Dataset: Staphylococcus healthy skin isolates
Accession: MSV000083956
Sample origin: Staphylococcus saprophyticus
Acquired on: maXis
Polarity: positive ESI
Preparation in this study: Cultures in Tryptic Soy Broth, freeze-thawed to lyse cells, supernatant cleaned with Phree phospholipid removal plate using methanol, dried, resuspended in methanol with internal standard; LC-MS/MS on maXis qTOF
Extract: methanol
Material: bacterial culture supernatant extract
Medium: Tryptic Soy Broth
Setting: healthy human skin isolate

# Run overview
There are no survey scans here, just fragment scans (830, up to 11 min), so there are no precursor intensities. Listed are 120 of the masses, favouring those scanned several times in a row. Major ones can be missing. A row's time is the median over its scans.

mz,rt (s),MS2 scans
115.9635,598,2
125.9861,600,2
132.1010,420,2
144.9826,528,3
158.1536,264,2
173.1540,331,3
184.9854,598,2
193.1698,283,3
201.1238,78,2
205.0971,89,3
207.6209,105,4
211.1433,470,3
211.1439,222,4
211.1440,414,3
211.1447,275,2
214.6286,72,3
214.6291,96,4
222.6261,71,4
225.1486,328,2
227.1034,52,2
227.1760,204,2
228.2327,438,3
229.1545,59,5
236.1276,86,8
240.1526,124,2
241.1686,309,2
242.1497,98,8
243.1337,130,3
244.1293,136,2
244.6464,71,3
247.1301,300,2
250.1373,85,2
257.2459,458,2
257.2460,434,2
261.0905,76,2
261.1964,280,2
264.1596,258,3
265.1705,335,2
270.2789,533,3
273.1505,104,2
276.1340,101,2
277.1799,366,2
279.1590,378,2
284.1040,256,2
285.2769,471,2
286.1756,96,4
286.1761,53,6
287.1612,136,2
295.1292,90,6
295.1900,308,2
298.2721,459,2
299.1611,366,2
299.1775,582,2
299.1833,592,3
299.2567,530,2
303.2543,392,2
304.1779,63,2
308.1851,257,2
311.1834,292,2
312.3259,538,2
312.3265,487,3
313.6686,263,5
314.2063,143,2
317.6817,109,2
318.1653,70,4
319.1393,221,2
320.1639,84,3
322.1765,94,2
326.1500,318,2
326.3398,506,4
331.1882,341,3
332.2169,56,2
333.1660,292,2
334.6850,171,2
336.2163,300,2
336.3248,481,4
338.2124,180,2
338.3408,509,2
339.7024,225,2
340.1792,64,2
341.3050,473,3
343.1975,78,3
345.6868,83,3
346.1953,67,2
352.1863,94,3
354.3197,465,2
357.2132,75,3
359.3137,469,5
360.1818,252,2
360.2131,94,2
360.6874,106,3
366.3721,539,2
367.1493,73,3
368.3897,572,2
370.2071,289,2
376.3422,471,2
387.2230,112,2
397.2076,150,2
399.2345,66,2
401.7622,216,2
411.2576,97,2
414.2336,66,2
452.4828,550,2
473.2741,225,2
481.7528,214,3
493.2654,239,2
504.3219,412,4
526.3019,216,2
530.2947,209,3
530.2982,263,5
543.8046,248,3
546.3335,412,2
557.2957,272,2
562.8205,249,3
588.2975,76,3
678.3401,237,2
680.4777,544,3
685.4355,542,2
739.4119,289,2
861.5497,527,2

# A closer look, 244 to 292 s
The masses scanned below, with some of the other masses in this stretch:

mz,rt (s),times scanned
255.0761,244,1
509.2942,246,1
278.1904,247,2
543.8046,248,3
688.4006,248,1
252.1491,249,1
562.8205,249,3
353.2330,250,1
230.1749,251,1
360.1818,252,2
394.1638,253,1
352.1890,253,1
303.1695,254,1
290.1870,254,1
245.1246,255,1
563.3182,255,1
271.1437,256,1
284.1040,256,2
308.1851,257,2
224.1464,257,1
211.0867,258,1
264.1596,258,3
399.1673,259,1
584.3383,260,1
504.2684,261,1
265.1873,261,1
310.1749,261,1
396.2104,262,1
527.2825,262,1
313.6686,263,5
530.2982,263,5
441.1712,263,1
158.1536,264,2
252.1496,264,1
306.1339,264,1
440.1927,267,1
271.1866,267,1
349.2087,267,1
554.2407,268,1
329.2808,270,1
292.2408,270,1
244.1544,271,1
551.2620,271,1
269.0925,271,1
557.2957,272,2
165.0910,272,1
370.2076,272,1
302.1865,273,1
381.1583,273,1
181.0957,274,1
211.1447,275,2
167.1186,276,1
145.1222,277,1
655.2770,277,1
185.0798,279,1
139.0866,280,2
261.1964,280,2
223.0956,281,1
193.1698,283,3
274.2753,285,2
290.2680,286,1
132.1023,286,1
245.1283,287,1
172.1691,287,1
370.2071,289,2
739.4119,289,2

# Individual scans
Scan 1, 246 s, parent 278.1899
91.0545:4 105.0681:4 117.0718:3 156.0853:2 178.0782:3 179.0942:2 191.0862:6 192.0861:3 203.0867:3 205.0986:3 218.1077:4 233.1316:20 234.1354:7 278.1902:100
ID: Ion formula C20H24N+; adduct and structure open.
Fragment ions:
- 91.0545: C7H7+
- 105.0681: C8H9+
- 191.0862: C15H11+ (loss of C5H13N)
- 205.0986: C16H13+ (loss of C4H11N)
- 233.1316: C18H17+ (loss of C2H7N)
- 278.1902: C20H24N+ precursor

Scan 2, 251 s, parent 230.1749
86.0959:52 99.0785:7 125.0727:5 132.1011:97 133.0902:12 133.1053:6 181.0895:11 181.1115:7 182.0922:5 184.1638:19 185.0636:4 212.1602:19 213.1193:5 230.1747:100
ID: C12H24NO3+; most likely C12H23NO3 as [M+H]+. No structure assigned. Likely class: Carboxylic acids and derivatives.
Fragment ions:
- 86.0959: C5H12N+
- 99.0785: C6H11O+
- 132.1011: C6H14NO2+ (loss of C6H10O)
- 230.1747: C12H24NO3+ precursor

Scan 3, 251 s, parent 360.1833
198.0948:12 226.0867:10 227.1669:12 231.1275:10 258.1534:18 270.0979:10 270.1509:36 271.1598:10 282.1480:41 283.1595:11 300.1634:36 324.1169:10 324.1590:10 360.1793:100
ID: Tentative composition C20H26NO5+. A better scan would help confirm this.
Fragment ions:
- 226.0867: C14H12NO2+
- 270.1509: C17H20NO2+ (loss of C3H6O3)
- 282.1480: C18H20NO2+ (loss of C2H6O3)
- 324.1590: C20H22NO3+ (loss of 2 H2O)
- 360.1793: C20H26NO5+ precursor

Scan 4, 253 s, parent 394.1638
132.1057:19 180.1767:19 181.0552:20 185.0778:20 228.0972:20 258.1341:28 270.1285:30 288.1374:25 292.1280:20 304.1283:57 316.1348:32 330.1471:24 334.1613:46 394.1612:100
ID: Precursor loses CH2O2 + H2O to 330.1471.

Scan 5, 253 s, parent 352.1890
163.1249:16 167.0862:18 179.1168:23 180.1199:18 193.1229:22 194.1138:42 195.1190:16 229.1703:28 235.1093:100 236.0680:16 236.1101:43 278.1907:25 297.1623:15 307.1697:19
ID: Ion formula C20H27NNaO3+; adduct and structure open. This ion alone may not settle the call.
Fragment ions:
- 167.0862: C13H11+
- 193.1229: C12H17O2+
- 194.1138: C9H17NNaO2+
- 236.0680: C13H11NNaO2+
- 307.1697: C19H24NaO2+ (loss of CH3NO)

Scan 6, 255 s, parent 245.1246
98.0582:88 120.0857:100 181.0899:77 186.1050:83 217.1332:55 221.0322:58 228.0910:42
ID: Tentative composition C14H17N2O2+. A better scan would help confirm this.
Fragment ions:
- 98.0582: C5H8NO+
- 217.1332: C13H17N2O+ (loss of CO)
Candidates for C14H18N2O3 [M+H-H2O]+, with the chance of each:
- Physovenine, CNC(=O)Oc1ccc2c(c1)C1(C)CCOC1N2C, p=0.23
- none of these, p=0.77

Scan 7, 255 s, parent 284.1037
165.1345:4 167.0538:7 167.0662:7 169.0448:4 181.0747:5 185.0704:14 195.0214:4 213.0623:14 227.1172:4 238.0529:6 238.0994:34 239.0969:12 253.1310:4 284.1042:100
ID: Tentative composition C15H14N3O3+. A better scan would help confirm this.

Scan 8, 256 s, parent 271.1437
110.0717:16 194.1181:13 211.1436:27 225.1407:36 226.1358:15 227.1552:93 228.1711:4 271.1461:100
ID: Tentative composition C16H19N2O2+.
Fragment ions:
- 194.1181: C11H16NO2+ (loss of C5H3N)
- 225.1407: C15H17N2+ (loss of CH2O2)
- 227.1552: C15H19N2+ (loss of CO2)
- 271.1461: C16H19N2O2+ precursor
Candidates for C16H18N2O2 [M+H]+, with the chance of each:
- 4-(Quinolin-3-Ylmethyl)piperidine-1-Carboxylic Acid, O=C(O)N1CCC(Cc2cnc3ccccc3c2)CC1, p=0.14
- Cc1cc(-c2cc(C)c(C)cc2C)nc(CC(=O)O)n1, p=0.05
- Cc1cc(C)c(-c2cc(C)nc(CC(=O)O)n2)c(C)c1, p=0.05
- none of these, p=0.76

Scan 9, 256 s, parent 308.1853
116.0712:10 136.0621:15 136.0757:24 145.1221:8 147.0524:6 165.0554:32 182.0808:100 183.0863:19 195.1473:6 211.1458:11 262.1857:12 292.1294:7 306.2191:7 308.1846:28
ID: Tentatively Tyr-C8:0, CCCCCCCC(=O)NC(Cc1ccc(O)cc1)C(=O)O (C17H25NO4, [M+H]+). Likely class: Carboxylic acids and derivatives.
Fragment ions:
- 116.0712: C5H10NO2+
- 136.0621: C4H10NO4+
- 136.0757: C8H10NO+
- 145.1221: C8H17O2+
- 165.0554: C9H9O3+
- 182.0808: C9H12NO3+
- 211.1458: C16H19+
- 308.1846: C17H26NO4+ precursor
Candidates for C17H25NO4 [M+H]+, with the chance of each:
- Tyr-C8:0, CCCCCCCC(=O)NC(Cc1ccc(O)cc1)C(=O)O, p=0.52
- none of these, p=0.48

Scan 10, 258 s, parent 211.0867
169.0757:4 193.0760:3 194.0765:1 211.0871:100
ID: C13H11N2O+; most likely C13H10N2O as [M+H]+. No structure assigned.
Fragment ions:
- 169.0757: C11H9N2+ (loss of C2H2O)
- 193.0760: C13H9N2+ (loss of H2O)
- 211.0871: C13H11N2O+ precursor
Candidates for C13H10N2O [M+H]+, with the chance of each:
- 1-acetyl beta carboline, CC(=O)c1nccc2c1[nH]c1ccccc12, p=0.27
- none of these, p=0.73

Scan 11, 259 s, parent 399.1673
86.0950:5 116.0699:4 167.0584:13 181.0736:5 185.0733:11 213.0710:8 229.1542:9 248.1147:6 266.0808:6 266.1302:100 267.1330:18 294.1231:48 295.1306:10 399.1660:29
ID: C20H23N4O5+; most likely C20H22N4O5 as [M+H]+. No structure assigned.
Fragment ions:
- 86.0950: C5H12N+
- 116.0699: C5H10NO2+
- 167.0584: C11H7N2+
- 213.0710: C17H9+
- 266.0808: C16H12NO3+
- 266.1302: C16H16N3O+
- 294.1231: C17H16N3O2+
- 399.1660: C20H23N4O5+ precursor
Candidates for C20H22N4O5 [M+H]+, with the chance of each:
- CC(C)C(NC(=O)c1cc2c(cn1)[nH]c1ccccc12)C(=O)NC(CO)C(=O)O (in silico), p=0.21
- none of these, p=0.79

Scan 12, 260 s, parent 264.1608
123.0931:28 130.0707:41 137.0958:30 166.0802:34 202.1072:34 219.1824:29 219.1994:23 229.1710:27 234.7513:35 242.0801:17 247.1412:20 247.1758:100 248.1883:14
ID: Ion formula C15H22NO3+; adduct and structure open. A better scan would help confirm this. Some main peaks are unassigned, so the spectrum may be mixed.

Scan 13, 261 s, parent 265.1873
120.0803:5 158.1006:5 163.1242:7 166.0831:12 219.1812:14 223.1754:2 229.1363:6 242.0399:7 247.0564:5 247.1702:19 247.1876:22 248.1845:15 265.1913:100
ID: Tentative composition C15H25N2O2+. A better scan would help confirm this.

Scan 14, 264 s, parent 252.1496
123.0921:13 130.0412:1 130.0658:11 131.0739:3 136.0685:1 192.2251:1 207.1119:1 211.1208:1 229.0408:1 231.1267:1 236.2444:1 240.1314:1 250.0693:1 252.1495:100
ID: C16H18N3+; most likely C16H17N3 as [M+H]+. No structure assigned. Likely class: Indoles and derivatives.
Fragment ions:
- 123.0921: C7H11N2+
- 130.0412: C7H4N3+
- 130.0658: C9H8N+
- 211.1208: C14H15N2+ (loss of C2H3N)
- 252.1495: C16H18N3+ precursor

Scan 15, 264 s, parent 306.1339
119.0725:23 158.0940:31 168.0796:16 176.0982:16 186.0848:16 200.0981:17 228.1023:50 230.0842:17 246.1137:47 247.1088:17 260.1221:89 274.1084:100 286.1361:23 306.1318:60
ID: Tentative composition C16H20NO5+.
Fragment ions:
- 168.0796: C12H10N+
- 228.1023: C14H14NO2+ (loss of C2H6O3)
- 246.1137: C14H16NO3+ (loss of C2H4O2)
- 274.1084: C15H16NO4+ (loss of CH4O)
- 306.1318: C16H20NO5+ precursor

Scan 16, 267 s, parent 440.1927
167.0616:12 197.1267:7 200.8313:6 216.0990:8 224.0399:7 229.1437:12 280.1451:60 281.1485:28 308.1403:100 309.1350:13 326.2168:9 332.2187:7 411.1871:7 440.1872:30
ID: C22H26N5O5+; most likely C22H25N5O5 as [M+H]+. No structure assigned. A better scan would help confirm this.
Fragment ions:
- 167.0616: C11H7N2+
- 224.0399: C7H6N5O4+
- 280.1451: C17H18N3O+
- 308.1403: C18H18N3O2+
- 309.1350: C17H17N4O2+
- 440.1872: C22H26N5O5+ precursor
Candidates for C22H25N5O5 [M+H]+, with the chance of each:
- CC(C)CC(NC(=O)c1cc2c(cn1)[nH]c1ccccc12)C(=O)NC(CC(N)=O)C(=O)O (in silico), p=0.13
- none of these, p=0.87

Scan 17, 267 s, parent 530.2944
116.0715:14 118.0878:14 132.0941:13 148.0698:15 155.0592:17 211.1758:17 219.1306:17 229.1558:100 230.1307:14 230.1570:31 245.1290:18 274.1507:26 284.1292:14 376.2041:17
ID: Low-mass fragments fit 118.0878 C5H12NO2+, 116.0715 C5H10NO2+.

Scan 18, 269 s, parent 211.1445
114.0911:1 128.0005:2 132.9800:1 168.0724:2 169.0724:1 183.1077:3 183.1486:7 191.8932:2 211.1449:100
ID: Tentatively Cyclo(proline-leucine), CC(C)CC1NC(=O)C2CCCN2C1=O or a related isomer (C11H18N2O2, [M+H]+).

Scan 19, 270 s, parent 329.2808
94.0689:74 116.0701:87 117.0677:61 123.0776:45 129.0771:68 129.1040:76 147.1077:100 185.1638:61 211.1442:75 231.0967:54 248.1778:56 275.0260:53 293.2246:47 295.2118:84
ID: Tentative composition C18H37N2O3+. A better scan would help confirm this.

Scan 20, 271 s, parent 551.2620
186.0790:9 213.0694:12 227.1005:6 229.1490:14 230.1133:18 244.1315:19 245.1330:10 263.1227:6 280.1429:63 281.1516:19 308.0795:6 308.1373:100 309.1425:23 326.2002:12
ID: C28H35N6O6+; most likely C28H34N6O6 as [M+H]+. No structure assigned. Likely class: Carboxylic acids and derivatives.
Fragment ions:
- 213.0694: C17H9+
- 230.1133: C9H16N3O4+
- 308.0795: C15H10N5O3+

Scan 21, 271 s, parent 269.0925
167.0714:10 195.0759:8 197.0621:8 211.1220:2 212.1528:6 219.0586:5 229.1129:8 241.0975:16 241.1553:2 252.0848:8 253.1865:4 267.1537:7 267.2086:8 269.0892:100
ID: Tentative composition C15H13N2O3+. A better scan would help confirm this.

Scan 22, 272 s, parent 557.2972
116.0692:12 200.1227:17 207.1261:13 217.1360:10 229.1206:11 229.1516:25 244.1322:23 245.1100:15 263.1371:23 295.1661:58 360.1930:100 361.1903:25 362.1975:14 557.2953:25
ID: C29H41N4O7+; most likely C29H40N4O7 as [M+H]+. No structure assigned. A better scan would help confirm this.
Fragment ions:
- 229.1516: C11H21N2O3+
- 244.1322: C15H18NO2+
- 557.2953: C29H41N4O7+ precursor

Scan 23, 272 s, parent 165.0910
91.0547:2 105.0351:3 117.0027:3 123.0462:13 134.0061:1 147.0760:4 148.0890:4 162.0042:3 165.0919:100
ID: C10H13O2+; most likely C10H12O2 as [M+H]+. No structure assigned.

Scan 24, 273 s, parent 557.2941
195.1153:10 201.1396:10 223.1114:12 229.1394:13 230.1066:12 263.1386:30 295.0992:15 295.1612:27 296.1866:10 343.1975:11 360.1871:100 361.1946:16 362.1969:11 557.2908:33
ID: C29H41N4O7+; most likely C29H40N4O7 as [M+H]+. No structure assigned. A better scan would help confirm this.
Fragment ions:
- 195.1153: C15H15+
- 201.1396: C13H17N2+
- 223.1114: C16H15O+
- 263.1386: C14H19N2O3+
- 295.1612: C10H23N4O6+
- 296.1866: C16H26NO4+
- 362.1969: C20H28NO5+
- 557.2908: C29H41N4O7+ precursor

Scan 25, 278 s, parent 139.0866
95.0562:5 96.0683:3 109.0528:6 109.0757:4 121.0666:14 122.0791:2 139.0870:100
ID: Ion formula C7H11N2O+; adduct and structure open. A better scan would help confirm this.

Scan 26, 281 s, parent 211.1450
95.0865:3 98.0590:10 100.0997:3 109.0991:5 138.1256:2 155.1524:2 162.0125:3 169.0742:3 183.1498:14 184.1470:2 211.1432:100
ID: Tentative composition C11H19N2O2+.
Fragment ions:
- 95.0865: C7H11+
- 98.0590: C5H8NO+
- 138.1256: C9H16N+ (loss of C2H3NO2)
- 155.1524: C9H19N2+ (loss of C2O2)
- 183.1498: C10H19N2O+ (loss of CO)
- 211.1432: C11H19N2O2+ precursor
Candidates for C11H18N2O2 [M+H]+, with the chance of each:
- Cyclo(proline-leucine), CC(C)CC1NC(=O)C2CCCN2C1=O, p=0.21
- none of these, p=0.79

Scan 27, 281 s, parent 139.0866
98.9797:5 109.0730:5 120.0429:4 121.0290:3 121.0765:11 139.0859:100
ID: C7H11N2O+; most likely C7H10N2O as [M+H]+. No structure assigned.

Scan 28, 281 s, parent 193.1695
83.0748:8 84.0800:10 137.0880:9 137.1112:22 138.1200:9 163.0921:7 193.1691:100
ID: Tentative composition C12H21N2+. A better scan would help confirm this.

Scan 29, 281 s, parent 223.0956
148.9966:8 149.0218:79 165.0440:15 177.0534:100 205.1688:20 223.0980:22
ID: Tentatively Diethyl phthalate, CCOC(=O)c1ccccc1C(=O)OCC or a related isomer (C12H14O4, [M+H]+).
Fragment ions:
- 149.0218: C8H5O3+ (loss of C4H10O)
- 177.0534: C10H9O3+ (loss of C2H6O)
- 223.0980: C12H15O4+ precursor
Candidates for C12H14O4 [M+H]+, with the chance of each:
- Diethyl phthalate, CCOC(=O)c1ccccc1C(=O)OCC, p=0.43
- none of these, p=0.57

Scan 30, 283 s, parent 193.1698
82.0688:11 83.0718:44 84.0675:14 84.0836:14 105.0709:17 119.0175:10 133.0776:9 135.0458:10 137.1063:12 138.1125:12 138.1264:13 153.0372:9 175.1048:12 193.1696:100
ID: Tentative composition C12H21N2+.
Fragment ions:
- 105.0709: C8H9+ (loss of C4H12N2)
- 137.1063: C8H13N2+ (loss of C4H8)
- 138.1264: C9H16N+ (loss of C3H5N)
- 193.1696: C12H21N2+ precursor
Candidates for C12H20N2 [M+H]+, with the chance of each:
- C=C=CCNCCCCNCC=C=C, p=0.12
- 3,4,4-tris(ethenyl)hex-5-ene-2,3-diamine, C=CC(C=C)(C=C)C(N)(C=C)C(C)N, p=0.04
- none of these, p=0.84

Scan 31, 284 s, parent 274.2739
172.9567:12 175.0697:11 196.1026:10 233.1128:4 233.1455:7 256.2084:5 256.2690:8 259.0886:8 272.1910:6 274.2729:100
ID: Ion formula C16H36NO2+; adduct and structure open. A better scan would help confirm this.

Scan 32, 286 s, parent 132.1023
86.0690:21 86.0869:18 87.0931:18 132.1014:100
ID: Tentative composition C6H14NO2+.

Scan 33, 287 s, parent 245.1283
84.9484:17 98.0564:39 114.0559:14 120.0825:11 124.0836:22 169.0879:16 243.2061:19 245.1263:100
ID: Tentative composition C14H17N2O2+. A better scan would help confirm this.

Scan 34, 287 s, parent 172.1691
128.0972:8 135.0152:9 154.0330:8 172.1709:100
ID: Tentative composition C10H22NO+.

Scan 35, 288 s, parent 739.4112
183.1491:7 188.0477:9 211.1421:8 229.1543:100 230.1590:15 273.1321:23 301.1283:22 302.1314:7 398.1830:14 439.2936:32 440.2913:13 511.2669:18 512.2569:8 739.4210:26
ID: C37H55N8O8+; most likely C37H54N8O8 as [M+H]+. No structure assigned.
Fragment ions:
- 183.1491: C10H19N2O+
- 512.2569: C25H34N7O5+
- 739.4210: C37H55N8O8+ precursor

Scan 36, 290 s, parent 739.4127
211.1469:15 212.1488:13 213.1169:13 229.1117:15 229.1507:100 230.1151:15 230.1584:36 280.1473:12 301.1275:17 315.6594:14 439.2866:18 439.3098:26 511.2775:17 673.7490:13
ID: C37H55N8O8+; most likely C37H54N8O8 as [M+H]+. No structure assigned. A better scan would help confirm this.
Fragment ions:
- 211.1469: C16H19+
- 229.1117: C5H17N4O6+
- 230.1584: C9H20N5O2+

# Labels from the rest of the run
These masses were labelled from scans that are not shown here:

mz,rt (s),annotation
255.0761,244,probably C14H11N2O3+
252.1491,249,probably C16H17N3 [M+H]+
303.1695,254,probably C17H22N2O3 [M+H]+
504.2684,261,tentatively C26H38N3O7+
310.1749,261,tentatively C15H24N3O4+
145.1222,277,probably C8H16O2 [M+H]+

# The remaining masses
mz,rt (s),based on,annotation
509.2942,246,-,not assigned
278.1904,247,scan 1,C20H24N+
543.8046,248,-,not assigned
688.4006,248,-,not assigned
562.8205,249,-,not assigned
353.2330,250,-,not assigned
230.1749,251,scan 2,probably C12H23NO3 [M+H]+
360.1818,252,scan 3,tentatively C20H26NO5+
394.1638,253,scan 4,not assigned
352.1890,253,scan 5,probably C20H27NNaO3+
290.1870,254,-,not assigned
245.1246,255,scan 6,tentatively C14H17N2O2+
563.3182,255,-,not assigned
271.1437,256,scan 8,tentatively C16H19N2O2+
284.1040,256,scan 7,tentatively C15H14N3O3+
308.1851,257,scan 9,"tentatively Tyr-C8:0, C17H25NO4 [M+H]+"
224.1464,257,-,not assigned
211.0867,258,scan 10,probably C13H10N2O [M+H]+
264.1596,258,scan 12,probably C15H22NO3+ (the spectrum may be mixed)
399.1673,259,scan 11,probably C20H22N4O5 [M+H]+
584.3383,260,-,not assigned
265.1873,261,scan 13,tentatively C15H25N2O2+
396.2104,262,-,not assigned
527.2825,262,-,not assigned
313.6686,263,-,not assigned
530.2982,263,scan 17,not assigned
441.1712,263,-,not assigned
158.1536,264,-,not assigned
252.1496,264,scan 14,probably C16H17N3 [M+H]+
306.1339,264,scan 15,tentatively C16H20NO5+
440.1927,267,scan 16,probably C22H25N5O5 [M+H]+
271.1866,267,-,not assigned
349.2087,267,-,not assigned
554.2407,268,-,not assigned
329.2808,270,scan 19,tentatively C18H37N2O3+
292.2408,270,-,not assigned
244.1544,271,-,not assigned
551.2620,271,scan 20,probably C28H34N6O6 [M+H]+
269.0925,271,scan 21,tentatively C15H13N2O3+
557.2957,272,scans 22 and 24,probably C29H40N4O7 [M+H]+
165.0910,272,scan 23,probably C10H12O2 [M+H]+
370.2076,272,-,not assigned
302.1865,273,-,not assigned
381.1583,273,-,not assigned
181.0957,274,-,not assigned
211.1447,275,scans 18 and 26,"tentatively Cyclo(proline-leucine) or an isomer, C11H18N2O2 [M+H]+"
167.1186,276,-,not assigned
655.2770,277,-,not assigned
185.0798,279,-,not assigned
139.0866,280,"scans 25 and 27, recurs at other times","probably C7H10N2O [M+H]+ (perhaps background, or a peak's tail)"
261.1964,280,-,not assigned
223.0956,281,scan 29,"tentatively Diethyl phthalate or an isomer, C12H14O4 [M+H]+, usually a lab contaminant"
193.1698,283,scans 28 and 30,tentatively C12H21N2+
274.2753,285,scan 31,probably C16H36NO2+
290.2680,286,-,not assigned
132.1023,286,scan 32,tentatively C6H14NO2+
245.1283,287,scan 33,tentatively C14H17N2O2+
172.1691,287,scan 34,tentatively C10H22NO+
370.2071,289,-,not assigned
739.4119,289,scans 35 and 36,probably C37H54N8O8 [M+H]+